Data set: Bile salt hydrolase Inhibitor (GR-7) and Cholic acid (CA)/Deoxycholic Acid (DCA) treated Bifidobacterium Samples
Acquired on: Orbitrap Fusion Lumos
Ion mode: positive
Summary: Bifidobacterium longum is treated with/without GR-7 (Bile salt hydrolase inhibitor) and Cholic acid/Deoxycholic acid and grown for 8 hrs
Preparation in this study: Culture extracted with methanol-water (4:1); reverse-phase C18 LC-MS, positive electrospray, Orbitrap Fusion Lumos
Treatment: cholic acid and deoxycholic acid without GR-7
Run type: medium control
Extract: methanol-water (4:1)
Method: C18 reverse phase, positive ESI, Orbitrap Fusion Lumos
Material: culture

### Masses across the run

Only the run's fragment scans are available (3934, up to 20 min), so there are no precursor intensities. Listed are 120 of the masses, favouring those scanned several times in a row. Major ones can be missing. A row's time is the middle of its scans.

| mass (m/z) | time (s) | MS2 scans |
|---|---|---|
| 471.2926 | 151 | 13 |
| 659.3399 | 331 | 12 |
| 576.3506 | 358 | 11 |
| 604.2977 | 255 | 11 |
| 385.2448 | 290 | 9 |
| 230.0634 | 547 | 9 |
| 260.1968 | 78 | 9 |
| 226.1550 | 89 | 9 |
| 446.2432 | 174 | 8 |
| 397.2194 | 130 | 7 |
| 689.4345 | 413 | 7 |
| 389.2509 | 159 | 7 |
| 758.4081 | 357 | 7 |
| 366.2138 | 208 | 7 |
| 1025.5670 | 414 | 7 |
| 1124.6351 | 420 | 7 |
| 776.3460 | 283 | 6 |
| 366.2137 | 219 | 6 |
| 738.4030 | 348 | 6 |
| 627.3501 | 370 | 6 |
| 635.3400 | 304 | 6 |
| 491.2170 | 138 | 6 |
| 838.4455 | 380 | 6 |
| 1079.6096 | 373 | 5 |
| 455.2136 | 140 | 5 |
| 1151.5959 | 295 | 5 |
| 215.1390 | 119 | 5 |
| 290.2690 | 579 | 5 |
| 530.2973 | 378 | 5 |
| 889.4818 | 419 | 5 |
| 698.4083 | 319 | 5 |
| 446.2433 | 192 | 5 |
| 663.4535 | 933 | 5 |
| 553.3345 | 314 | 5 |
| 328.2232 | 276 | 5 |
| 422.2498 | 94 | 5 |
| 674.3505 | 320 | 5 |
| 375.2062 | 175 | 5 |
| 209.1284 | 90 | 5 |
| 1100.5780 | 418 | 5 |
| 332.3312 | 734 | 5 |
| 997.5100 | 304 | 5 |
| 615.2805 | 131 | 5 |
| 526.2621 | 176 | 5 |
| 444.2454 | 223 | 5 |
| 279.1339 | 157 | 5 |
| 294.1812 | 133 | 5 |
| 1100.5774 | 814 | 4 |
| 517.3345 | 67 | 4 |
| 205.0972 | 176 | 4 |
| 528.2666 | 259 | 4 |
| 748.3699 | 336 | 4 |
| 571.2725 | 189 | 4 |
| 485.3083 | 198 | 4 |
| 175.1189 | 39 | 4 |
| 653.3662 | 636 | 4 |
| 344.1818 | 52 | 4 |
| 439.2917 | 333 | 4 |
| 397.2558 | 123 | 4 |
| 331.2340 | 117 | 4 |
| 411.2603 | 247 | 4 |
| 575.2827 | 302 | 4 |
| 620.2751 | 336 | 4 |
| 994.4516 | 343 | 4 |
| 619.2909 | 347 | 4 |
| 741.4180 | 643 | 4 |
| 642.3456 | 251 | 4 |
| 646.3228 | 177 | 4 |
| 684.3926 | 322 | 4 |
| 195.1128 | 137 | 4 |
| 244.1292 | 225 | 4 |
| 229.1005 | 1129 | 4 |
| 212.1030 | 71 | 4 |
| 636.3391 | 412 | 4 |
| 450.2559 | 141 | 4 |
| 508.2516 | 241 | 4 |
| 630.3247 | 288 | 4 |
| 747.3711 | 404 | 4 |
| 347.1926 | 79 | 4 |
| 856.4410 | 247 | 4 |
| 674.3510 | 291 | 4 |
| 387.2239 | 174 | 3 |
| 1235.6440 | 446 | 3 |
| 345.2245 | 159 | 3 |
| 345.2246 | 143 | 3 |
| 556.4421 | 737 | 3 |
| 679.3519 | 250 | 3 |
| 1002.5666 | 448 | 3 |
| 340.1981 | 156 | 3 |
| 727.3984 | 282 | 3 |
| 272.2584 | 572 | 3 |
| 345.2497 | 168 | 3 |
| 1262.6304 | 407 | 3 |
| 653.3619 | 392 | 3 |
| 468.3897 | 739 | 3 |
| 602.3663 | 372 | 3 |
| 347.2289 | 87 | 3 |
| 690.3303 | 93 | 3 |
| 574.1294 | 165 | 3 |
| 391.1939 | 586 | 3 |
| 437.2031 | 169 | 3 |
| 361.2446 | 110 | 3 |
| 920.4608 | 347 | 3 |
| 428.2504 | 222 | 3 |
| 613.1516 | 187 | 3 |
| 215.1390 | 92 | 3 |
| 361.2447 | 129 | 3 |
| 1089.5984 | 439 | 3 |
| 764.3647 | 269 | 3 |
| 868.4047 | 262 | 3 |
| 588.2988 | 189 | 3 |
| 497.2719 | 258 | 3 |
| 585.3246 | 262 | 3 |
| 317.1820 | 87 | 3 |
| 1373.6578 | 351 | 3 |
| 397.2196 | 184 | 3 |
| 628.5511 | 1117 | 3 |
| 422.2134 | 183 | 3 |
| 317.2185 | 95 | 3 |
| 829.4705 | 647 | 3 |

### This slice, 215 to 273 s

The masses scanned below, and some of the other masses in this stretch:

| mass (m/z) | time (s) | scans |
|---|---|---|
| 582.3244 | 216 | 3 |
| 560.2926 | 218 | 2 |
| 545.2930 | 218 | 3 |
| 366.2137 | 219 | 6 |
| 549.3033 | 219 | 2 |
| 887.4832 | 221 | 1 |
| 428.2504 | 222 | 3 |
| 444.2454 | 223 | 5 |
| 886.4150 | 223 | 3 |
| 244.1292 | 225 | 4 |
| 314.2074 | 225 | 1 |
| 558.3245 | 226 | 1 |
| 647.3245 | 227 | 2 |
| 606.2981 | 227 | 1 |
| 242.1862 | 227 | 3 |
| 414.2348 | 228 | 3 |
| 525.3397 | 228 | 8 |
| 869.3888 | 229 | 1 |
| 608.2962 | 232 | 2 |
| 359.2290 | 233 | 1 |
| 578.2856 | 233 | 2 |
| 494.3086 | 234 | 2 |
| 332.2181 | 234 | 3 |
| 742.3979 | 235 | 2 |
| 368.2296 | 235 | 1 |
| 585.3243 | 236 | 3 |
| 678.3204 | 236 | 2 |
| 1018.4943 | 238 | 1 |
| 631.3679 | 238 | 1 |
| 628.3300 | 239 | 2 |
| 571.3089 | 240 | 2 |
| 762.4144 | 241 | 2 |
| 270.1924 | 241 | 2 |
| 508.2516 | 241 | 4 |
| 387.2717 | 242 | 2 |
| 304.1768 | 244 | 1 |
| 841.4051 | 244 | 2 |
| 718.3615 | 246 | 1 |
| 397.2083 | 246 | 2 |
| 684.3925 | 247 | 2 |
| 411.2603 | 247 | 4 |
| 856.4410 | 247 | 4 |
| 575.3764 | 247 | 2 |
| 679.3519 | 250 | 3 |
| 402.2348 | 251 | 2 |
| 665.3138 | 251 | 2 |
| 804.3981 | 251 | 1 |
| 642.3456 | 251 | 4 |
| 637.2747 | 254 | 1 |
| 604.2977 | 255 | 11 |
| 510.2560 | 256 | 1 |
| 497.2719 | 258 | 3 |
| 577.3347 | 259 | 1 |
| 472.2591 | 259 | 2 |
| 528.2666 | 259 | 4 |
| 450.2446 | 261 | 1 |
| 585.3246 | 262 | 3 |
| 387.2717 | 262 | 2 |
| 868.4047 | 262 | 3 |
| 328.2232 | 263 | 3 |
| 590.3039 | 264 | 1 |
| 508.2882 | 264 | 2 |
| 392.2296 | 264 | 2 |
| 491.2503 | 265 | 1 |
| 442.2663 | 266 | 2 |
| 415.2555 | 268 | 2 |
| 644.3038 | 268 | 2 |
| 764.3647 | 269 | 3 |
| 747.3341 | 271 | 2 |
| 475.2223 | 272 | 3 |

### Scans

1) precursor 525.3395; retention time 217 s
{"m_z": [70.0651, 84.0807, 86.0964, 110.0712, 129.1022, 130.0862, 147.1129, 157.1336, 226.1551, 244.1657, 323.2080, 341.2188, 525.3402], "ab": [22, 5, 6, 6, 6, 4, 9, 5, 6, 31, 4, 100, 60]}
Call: Ion C25H45N6O6+, likely [M+H]+ of C25H44N6O6; structure open. Likely class: Polypeptides.
Structure candidates for C25H44N6O6 [M+H]+, most likely first:
- CCC(C)C(NC(=O)C(C)N)C(=O)N1CCCC1C(=O)N1CCCC1C(=O)NC(CCCCN)C(=O)O (in silico): 15%
- CC(C)CC(NC(=O)C(C)N)C(=O)N1CCCC1C(=O)N1CCCC1C(=O)NC(CCCCN)C(=O)O (in silico): 9%
- something else: 76%
Peaks:
- 70.0651: C4H8N+
- 84.0807: C5H10N+
- 86.0964: C5H12N+
- 110.0712: C5H8N3+
- 129.1022: C6H13N2O+
- 130.0862: C6H12NO2+
- 147.1129: C6H15N2O2+
- 157.1336: C8H17N2O+
- 226.1551: C11H20N3O2+
- 244.1657: C11H22N3O3+
- 323.2080: C16H27N4O3+
- 341.2188: C16H29N4O4+ loss of C9H16N2O2
- 525.3402: C25H45N6O6+ precursor

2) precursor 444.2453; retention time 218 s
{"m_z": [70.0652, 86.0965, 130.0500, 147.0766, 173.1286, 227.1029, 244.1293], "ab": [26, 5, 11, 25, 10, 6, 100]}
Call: Ion C19H34N5O7+, likely [M+H]+ of C19H33N5O7; structure open.
Peaks:
- 70.0652: C4H8N+
- 86.0965: C5H12N+
- 130.0500: C5H8NO3+
- 147.0766: C5H11N2O3+
- 173.1286: C8H17N2O2+
- 227.1029: C10H15N2O4+
- 244.1293: C10H18N3O4+

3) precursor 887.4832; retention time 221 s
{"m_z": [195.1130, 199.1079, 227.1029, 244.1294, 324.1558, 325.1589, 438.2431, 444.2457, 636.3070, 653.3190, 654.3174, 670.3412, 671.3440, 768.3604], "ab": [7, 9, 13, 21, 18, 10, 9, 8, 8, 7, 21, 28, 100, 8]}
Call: Comes out with scan 2, and together they fit one molecule, C19H33N5O7, as [M+H]+ there and [2M+H]+ here. That would make the ion C38H67N10O14+.
Peaks:
- 195.1130: C10H15N2O2+
- 199.1079: C9H15N2O3+
- 325.1589: C24H21O+

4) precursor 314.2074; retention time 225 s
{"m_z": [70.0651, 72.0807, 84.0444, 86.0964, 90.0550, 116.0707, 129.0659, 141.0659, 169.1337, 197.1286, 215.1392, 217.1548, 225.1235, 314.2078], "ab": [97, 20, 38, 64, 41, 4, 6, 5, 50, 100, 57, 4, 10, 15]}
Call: Tentatively Pro-Val-Val, CC(C)C(NC(=O)C(NC(=O)C1CCCN1)C(C)C)C(=O)O or a related isomer (C15H27N3O4, [M+H]+).
Peaks:
- 70.0651: C4H8N+
- 72.0807: C4H10N+
- 84.0444: C4H6NO+
- 86.0964: C5H12N+
- 90.0550: C3H8NO2+
- 129.0659: C5H9N2O2+ loss of C10H19NO2
- 141.0659: C6H9N2O2+ loss of C9H19NO2
- 169.1337: C9H17N2O+ loss of C6H11NO3
- 197.1286: C10H17N2O2+ loss of C5H11NO2
- 215.1392: C10H19N2O3+ loss of C5H9NO
- 217.1548: C10H21N2O3+ loss of C5H7NO
- 225.1235: C11H17N2O3+ loss of C4H11NO
- 314.2078: C15H28N3O4+ precursor

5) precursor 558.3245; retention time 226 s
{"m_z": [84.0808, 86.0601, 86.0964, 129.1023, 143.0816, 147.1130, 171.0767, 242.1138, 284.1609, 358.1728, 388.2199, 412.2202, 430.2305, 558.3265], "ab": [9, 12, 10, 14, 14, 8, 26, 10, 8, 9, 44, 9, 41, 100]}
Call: Ion C24H44N7O8+, likely [M+H]+ of C24H43N7O8; structure open. This scan alone may not settle the call.
Peaks:
- 84.0808: C5H10N+
- 86.0601: C4H8NO+
- 86.0964: C5H12N+
- 129.1023: C6H13N2O+
- 143.0816: C6H11N2O2+
- 147.1130: C6H15N2O2+
- 171.0767: C7H11N2O3+
- 358.1728: C14H24N5O6+
- 412.2202: C20H32N2O7+•
- 558.3265: C24H44N7O8+ precursor

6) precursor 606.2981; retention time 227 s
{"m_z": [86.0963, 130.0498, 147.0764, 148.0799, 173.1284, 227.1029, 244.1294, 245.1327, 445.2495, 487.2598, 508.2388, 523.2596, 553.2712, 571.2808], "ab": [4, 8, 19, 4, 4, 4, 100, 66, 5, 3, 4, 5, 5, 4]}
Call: By mass alone: 147.0764 C5H11N2O3+, 130.0498 C5H8NO3+. Tentative formulas, best first: C25H44N5O12+ 0.16. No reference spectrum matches.

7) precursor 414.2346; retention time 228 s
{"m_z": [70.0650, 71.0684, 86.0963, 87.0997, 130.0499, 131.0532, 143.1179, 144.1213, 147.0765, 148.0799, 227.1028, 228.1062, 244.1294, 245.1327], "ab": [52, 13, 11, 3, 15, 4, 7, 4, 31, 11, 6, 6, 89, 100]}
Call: Ion C18H32N5O6+, likely [M+H]+ of C18H31N5O6; structure open.
Structure candidates for C18H31N5O6 [M+H]+, most likely first:
- CCC(C)C(NC(=O)CN)C(=O)N1CCCC1C(=O)NC(CCC(N)=O)C(=O)O (in silico): 6%
- CC(C)CC(NC(=O)CN)C(=O)N1CCCC1C(=O)NC(CCC(N)=O)C(=O)O (in silico): 4%
- something else: 90%
Peaks:
- 70.0650: C4H8N+
- 86.0963: C5H12N+
- 130.0499: C5H8NO3+
- 143.1179: C7H15N2O+
- 147.0765: C5H11N2O3+
- 227.1028: C10H15N2O4+ loss of C8H17N3O2
- 244.1294: C10H18N3O4+ loss of C8H14N2O2

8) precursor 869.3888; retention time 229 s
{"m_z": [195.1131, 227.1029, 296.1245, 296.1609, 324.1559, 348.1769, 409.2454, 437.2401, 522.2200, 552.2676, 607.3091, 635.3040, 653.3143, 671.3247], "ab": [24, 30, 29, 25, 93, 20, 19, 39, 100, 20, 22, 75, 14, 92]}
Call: No formula scored well. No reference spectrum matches.

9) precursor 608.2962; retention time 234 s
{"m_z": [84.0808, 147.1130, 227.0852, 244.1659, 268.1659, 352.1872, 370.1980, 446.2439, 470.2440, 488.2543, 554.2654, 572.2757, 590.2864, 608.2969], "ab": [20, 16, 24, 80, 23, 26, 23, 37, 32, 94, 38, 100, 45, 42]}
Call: Ion C25H46N5O10S+, likely [M+H]+ of C25H45N5O10S; structure open.
Peaks:
- 84.0808: C5H10N+
- 147.1130: C6H15N2O2+
- 244.1659: C11H22N3O3+
- 268.1659: C13H22N3O3+
- 352.1872: C17H26N3O5+
- 370.1980: C17H28N3O6+
- 488.2543: C21H38N5O6S+ loss of C4H8O4
- 554.2654: C25H40N5O7S+ loss of 3 H2O
- 572.2757: C25H42N5O8S+ loss of 2 H2O
- 590.2864: C25H44N5O9S+ loss of H2O
- 608.2969: C25H46N5O10S+ precursor

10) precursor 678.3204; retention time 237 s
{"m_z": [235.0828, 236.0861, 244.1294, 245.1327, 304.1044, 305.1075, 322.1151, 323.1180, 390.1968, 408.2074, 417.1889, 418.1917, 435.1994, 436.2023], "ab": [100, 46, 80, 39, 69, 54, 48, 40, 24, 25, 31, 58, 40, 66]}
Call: Ion C29H44N9O10+, likely [M+H]+ of C29H43N9O10; structure open.
Peaks:
- 235.0828: C10H11N4O3+
- 305.1075: C22H13N2+
- 323.1180: C22H15N2O+
- 418.1917: C14H26N8O7+•
- 435.1994: C19H27N6O6+

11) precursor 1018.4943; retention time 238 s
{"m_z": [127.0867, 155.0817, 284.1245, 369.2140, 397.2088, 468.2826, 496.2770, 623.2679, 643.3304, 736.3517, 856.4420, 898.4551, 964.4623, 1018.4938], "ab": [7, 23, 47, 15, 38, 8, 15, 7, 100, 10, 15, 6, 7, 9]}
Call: Neutral losses: C6H10O5 to 856.4420. By mass alone: 155.0817 C7H11N2O2+, 127.0867 C6H11N2O+. No formula scored well. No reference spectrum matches.

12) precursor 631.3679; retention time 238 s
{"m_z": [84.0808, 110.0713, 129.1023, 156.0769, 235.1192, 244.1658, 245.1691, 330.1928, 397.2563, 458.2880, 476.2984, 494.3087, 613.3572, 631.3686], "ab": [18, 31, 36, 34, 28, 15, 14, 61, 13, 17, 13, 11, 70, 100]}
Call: Ion C29H47N10O6+, likely [M+H]+ of C29H46N10O6; structure open. Likely class: Polypeptides.
Structure candidates for C29H46N10O6 [M+H]+, most likely first:
- CC(C)CC(NC(=O)C1CCCN1C(=O)C(N)Cc1cnc[nH]1)C(=O)NC(CCCCN)C(=O)NC(Cc1cnc[nH]1)C(=O)O (in silico): 7%
- CCC(C)C(NC(=O)C1CCCN1C(=O)C(N)Cc1cnc[nH]1)C(=O)NC(CCCCN)C(=O)NC(Cc1cnc[nH]1)C(=O)O (in silico): 3%
- something else: 90%
Peaks:
- 84.0808: C5H10N+
- 110.0713: C5H8N3+
- 129.1023: C6H13N2O+
- 156.0769: C6H10N3O2+
- 235.1192: C11H15N4O2+
- 244.1658: C11H22N3O3+
- 330.1928: C17H24N5O2+
- 458.2880: C23H36N7O3+ loss of C6H11N3O3
- 476.2984: C23H38N7O4+ loss of C6H9N3O2
- 494.3087: C23H40N7O5+ loss of C6H7N3O
- 613.3572: C29H45N10O5+ loss of H2O
- 631.3686: C29H47N10O6+ precursor

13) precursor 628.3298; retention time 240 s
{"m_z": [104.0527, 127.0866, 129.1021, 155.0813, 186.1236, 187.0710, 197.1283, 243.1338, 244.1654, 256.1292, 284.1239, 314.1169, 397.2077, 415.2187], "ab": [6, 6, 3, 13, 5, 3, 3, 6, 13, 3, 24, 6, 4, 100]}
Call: Ion C27H46N7O10+, likely [M+H]+ of C27H45N7O10; structure open. This scan alone may not settle the call.
Peaks:
- 127.0866: C6H11N2O+
- 155.0813: C7H11N2O2+
- 186.1236: C8H16N3O2+
- 243.1338: C11H19N2O4+
- 244.1654: C11H22N3O3+
- 284.1239: C12H18N3O5+
- 314.1169: C21H16NO2+
- 415.2187: C18H31N4O7+

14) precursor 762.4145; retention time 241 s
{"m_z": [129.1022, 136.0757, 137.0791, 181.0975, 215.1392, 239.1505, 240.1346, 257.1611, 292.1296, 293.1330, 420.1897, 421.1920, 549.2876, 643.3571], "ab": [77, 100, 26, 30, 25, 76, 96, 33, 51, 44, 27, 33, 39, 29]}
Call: Ion C35H56N9O10+, likely [M+H]+ of C35H55N9O10; structure open. Likely class: Polypeptides.
Structure candidates for C35H55N9O10 [M+H]+, most likely first:
- CC(C)C(NC(=O)C1CCCN1C(=O)C(CCCCN)NC(=O)C(CCC(N)=O)NC(=O)C(CCC(N)=O)NC(=O)C(N)Cc1ccc(O)cc1)C(=O)O (in silico): 21%
- something else: 79%
Peaks:
- 129.1022: C6H13N2O+
- 136.0757: C8H10NO+
- 181.0975: C9H13N2O2+
- 215.1392: C10H19N2O3+
- 239.1505: C11H19N4O2+
- 240.1346: C11H18N3O3+
- 257.1611: C11H21N4O3+
- 421.1920: C16H29N4O9+
- 549.2876: C22H41N6O10+

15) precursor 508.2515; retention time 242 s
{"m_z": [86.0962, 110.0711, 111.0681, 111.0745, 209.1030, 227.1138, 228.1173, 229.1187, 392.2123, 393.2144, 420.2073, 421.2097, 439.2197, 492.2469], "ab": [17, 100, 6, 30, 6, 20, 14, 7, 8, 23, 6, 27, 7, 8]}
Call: Ion C22H34N7O7+, likely [M+H]+ of C22H33N7O7; structure open.
Peaks:
- 86.0962: C5H12N+
- 110.0711: C5H8N3+
- 209.1030: C9H13N4O2+
- 227.1138: C9H15N4O3+
- 439.2197: C20H31N4O7+ loss of C2H3N3

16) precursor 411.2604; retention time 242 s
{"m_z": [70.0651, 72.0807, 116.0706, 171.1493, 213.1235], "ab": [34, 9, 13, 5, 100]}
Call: [M+H]+ of C20H34N4O5; probably CC(C)C(N)C(=O)NC(C(=O)N1CCCC1C(=O)N1CCCC1C(=O)O)C(C)C or a near isomer.
Peaks:
- 70.0651: C4H8N+
- 72.0807: C4H10N+
- 116.0706: C5H10NO2+
- 171.1493: C9H19N2O+
- 213.1235: C10H17N2O3+ loss of C10H18N2O2

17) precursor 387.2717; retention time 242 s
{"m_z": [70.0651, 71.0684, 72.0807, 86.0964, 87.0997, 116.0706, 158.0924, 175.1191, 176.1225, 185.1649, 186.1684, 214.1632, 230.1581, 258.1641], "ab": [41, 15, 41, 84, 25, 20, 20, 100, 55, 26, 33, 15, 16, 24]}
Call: Ion C17H35N6O4+, likely [M+H]+ of C17H34N6O4; structure open.
Structure candidates for C17H34N6O4 [M+H]+, most likely first:
- VIR, CCC(C)C(NC(=O)C(N)C(C)C)C(=O)NC(CCCN=C(N)N)C(=O)O: 16%
- valylleucylarginine, CC(C)CC(NC(=O)C(N)C(C)C)C(=O)NC(CCCN=C(N)N)C(=O)O: 6%
- something else: 78%
Peaks:
- 70.0651: C4H8N+
- 72.0807: C4H10N+
- 86.0964: C5H12N+
- 116.0706: C5H10NO2+
- 158.0924: C6H12N3O2+
- 175.1191: C6H15N4O2+
- 185.1649: C10H21N2O+

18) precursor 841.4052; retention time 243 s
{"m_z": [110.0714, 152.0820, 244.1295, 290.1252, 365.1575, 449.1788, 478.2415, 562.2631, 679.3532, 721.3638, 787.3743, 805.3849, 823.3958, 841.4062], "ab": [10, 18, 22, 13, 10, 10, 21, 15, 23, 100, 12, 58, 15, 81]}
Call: Neutral losses: H2O to 823.3958, 2 H2O to 805.3849, 3 H2O to 787.3743, C6H10O5 to 679.3532. By mass alone: 152.0820 C7H10N3O+, 110.0714 C5H8N3+. No formula scored well. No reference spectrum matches.

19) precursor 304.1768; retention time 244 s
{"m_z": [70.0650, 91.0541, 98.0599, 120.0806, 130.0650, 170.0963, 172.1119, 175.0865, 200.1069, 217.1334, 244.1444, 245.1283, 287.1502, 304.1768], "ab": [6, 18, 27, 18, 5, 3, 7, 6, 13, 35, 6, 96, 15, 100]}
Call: [M+H]+ of C15H21N5O2; probably N=C(N)NCCCC1NC(=O)C(Cc2ccccc2)NC1=O or a near isomer.
Peaks:
- 70.0650: C4H8N+
- 91.0541: C7H7+
- 98.0599: C5H8NO+
- 120.0806: C8H10N+ loss of C7H12N4O2
- 130.0650: C9H8N+ loss of C6H14N4O2
- 172.1119: C12H14N+ loss of C3H8N4O2
- 175.0865: C10H11N2O+ loss of C5H11N3O
- 200.1069: C13H14NO+ loss of C2H8N4O
- 217.1334: C13H17N2O+ loss of C2H5N3O
- 244.1444: C14H18N3O+ loss of CH4N2O
- 245.1283: C14H17N2O2+ loss of CH5N3
- 287.1502: C15H19N4O2+ loss of NH3
- 304.1768: C15H22N5O2+ precursor

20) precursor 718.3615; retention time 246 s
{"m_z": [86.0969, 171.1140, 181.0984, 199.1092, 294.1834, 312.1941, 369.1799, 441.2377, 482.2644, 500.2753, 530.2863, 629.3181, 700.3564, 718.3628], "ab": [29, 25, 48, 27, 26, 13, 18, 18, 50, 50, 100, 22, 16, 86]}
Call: Ion C30H52N7O13+, likely [M+H]+ of C30H51N7O13; structure open.
Peaks:
- 86.0969: C5H12N+
- 294.1834: C18H22N4+•
- 312.1941: C18H24N4O+•
- 369.1799: C21H25N2O4+
- 482.2644: C27H36N3O5+
- 500.2753: C27H38N3O6+
- 530.2863: C28H40N3O7+
- 629.3181: C30H43N7O8+•
- 718.3628: C30H52N7O13+ precursor

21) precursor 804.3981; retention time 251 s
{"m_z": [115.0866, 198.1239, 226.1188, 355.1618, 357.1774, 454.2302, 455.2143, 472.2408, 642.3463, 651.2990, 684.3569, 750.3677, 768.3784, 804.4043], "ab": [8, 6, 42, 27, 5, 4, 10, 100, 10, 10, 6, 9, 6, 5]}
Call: Neutral losses: C6H10O5 to 642.3463. By mass alone: 115.0866 C5H11N2O+. No formula scored well. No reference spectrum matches.

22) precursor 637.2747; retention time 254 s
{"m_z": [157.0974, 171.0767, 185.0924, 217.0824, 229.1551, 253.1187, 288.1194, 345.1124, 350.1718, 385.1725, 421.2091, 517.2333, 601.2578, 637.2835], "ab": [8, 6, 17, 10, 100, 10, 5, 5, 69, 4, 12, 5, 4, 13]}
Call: By mass alone: 171.0767 C7H11N2O3+, 157.0974 C7H13N2O2+. No formula scored well. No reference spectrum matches.

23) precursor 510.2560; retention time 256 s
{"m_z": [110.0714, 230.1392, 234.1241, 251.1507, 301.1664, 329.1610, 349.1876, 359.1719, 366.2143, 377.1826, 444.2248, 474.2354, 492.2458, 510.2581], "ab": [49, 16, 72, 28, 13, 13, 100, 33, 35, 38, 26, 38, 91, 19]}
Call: Ion formula probably C23H36N5O8+. Another ion of the same compound would help confirm this.
Peaks:
- 110.0714: C5H8N3+
- 234.1241: C12H16N3O2+
- 251.1507: C12H19N4O2+
- 301.1664: C16H21N4O2+
- 329.1610: C17H21N4O3+ loss of C6H15NO5
- 349.1876: C17H25N4O4+ loss of C6H11NO4
- 359.1719: C18H23N4O4+ loss of C5H13NO4
- 366.2143: C17H28N5O4+ loss of C6H8O4
- 377.1826: C18H25N4O5+ loss of C5H11NO3
- 444.2248: C22H30N5O5+
- 474.2354: C23H32N5O6+ loss of 2 H2O
- 492.2458: C23H34N5O7+ loss of H2O
- 510.2581: C23H36N5O8+ precursor

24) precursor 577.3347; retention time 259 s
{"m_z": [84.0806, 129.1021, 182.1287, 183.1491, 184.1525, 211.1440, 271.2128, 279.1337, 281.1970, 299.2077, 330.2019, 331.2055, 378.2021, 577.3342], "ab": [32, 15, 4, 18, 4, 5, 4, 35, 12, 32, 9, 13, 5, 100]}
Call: By mass alone: 129.1021 C6H13N2O+, 84.0806 C5H10N+. Tentative formulas, best first: C28H45N6O7+ 0.35. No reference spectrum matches.

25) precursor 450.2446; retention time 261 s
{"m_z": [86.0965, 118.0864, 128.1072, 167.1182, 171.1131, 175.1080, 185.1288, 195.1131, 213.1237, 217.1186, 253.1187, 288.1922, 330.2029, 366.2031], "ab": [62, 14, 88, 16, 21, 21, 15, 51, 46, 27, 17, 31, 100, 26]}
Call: Neutral losses: C6H10O5 to 288.1922. By mass alone: 171.1131 C8H15N2O2+, 167.1182 C9H15N2O+, 128.1072 C7H14NO+, 118.0864 C5H12NO2+, 86.0965 C5H12N+. Tentative formulas, best first: C19H36N3O9+ 0.48. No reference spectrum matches.

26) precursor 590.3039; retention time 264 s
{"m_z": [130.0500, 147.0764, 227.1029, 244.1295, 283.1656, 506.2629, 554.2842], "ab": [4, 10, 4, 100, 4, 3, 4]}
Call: Ion C25H44N5O11+, likely [M+H]+ of C25H43N5O11; structure open.
Peaks:
- 147.0764: C5H11N2O3+
- 244.1295: C10H18N3O4+
- 283.1656: C14H23N2O4+

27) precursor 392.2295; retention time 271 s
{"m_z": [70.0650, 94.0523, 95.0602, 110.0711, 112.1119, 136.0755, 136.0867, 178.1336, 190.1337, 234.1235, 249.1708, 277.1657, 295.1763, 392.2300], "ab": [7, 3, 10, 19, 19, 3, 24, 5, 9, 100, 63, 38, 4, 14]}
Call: Tentative formulas, best first: C19H30N5O4+ 0.50. The first would be C19H29N5O4 as [M+H]+. If C19H30N5O4+: peaks explained: 295.1763 C14H23N4O3+, 277.1657 C14H21N4O2+, 249.1708 C13H21N4O+, 234.1235 C12H16N3O2+, 190.1337 C11H16N3+, 178.1336 C10H16N3+, 136.0867 C7H10N3+, 112.1119 C7H14N+, 110.0711 C5H8N3+, 95.0602 C5H7N2+, 70.0650 C4H8N+. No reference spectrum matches.

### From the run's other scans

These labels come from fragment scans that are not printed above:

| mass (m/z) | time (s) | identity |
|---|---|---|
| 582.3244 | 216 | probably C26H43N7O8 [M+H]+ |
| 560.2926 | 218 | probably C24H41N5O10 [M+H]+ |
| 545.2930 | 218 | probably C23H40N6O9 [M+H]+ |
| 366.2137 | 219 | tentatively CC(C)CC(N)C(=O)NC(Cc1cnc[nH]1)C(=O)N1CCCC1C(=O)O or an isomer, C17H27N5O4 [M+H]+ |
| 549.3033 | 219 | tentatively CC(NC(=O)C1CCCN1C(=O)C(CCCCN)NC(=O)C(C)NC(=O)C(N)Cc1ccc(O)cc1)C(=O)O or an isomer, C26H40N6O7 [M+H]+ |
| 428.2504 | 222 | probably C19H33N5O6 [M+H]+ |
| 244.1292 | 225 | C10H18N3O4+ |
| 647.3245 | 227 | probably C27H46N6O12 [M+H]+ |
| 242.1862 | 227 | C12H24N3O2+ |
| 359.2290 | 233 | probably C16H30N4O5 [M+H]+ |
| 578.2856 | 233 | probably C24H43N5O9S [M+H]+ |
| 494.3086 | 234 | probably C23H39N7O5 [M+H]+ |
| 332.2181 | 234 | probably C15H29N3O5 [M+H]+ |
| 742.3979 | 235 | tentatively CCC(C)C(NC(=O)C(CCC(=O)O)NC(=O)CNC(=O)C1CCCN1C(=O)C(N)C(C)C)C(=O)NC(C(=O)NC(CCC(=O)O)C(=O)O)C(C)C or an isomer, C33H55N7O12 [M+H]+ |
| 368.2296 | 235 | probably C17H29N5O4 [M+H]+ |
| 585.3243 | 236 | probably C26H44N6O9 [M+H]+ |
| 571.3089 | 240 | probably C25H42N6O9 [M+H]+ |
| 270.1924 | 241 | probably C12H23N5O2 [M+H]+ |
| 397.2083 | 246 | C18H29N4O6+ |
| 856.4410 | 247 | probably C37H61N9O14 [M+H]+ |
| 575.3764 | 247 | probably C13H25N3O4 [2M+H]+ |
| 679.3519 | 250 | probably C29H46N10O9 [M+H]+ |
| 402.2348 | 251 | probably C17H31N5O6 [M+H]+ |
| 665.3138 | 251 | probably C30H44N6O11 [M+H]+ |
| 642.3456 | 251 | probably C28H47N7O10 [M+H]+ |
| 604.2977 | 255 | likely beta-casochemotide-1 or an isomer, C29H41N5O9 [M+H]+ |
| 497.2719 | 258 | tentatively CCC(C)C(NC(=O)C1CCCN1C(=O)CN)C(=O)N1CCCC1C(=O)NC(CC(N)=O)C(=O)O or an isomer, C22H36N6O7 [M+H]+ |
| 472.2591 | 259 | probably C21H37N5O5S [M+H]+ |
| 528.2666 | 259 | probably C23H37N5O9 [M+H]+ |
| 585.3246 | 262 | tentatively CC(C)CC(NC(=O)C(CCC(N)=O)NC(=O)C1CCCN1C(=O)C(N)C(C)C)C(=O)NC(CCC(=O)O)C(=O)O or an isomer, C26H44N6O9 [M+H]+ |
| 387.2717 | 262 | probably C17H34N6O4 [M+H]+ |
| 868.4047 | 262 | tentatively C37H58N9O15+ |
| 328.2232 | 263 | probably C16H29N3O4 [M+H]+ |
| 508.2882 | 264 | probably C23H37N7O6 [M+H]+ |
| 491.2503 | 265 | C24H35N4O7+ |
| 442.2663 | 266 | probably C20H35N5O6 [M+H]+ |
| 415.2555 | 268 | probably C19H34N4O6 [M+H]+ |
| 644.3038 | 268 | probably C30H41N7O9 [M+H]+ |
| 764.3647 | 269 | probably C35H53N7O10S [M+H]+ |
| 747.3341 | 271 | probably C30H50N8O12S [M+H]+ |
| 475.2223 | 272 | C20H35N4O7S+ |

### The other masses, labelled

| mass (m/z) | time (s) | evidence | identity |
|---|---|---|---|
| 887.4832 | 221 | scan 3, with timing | probably [2M+H]+ of the molecule that gives 444.2454 (C19H33N5O7) |
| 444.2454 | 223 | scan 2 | probably C19H33N5O7 [M+H]+ |
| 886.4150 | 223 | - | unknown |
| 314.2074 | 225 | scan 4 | tentatively Pro-Val-Val or an isomer, C15H27N3O4 [M+H]+ |
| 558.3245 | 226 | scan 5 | probably C24H43N7O8 [M+H]+ |
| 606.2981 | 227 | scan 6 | unknown |
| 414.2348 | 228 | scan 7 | probably C18H31N5O6 [M+H]+ |
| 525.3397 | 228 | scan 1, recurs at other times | probably C25H44N6O6 [M+H]+ (perhaps background, or a peak's tail) |
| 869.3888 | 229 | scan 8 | unknown |
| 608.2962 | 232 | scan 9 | probably C25H45N5O10S [M+H]+ |
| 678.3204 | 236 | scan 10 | probably C29H43N9O10 [M+H]+ |
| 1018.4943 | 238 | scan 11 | unknown |
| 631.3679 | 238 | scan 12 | probably C29H46N10O6 [M+H]+ |
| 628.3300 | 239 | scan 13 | probably C27H45N7O10 [M+H]+ |
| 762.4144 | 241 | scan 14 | probably C35H55N9O10 [M+H]+ |
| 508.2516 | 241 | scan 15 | probably C22H33N7O7 [M+H]+ |
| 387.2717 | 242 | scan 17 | probably C17H34N6O4 [M+H]+ |
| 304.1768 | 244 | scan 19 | likely N=C(N)NCCCC1NC(=O)C(Cc2ccccc2)NC1=O or an isomer, C15H21N5O2 [M+H]+ |
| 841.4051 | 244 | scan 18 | unknown |
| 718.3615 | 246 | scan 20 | probably C30H51N7O13 [M+H]+ |
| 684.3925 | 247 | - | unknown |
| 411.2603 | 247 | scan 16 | likely CC(C)C(N)C(=O)NC(C(=O)N1CCCC1C(=O)N1CCCC1C(=O)O)C(C)C or an isomer, C20H34N4O5 [M+H]+ |
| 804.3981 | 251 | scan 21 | unknown |
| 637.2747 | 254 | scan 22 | unknown |
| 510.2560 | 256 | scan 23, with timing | probably [M+H-H2O]+ of the molecule that gives 528.2666 (C23H37N5O9) |
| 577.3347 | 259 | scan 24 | unknown |
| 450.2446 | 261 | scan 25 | unknown |
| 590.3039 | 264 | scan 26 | probably C25H43N5O11 [M+H]+ |
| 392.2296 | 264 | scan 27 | unknown |

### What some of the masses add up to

- At 223 s, 2 masses probably come from one molecule, C19H33N5O7: 444.2454 [M+H]+ and 887.4832 [2M+H]+.
- At 259 s, 2 masses probably come from one molecule, C23H37N5O9: 528.2666 [M+H]+ and 510.2560 [M+H-H2O]+.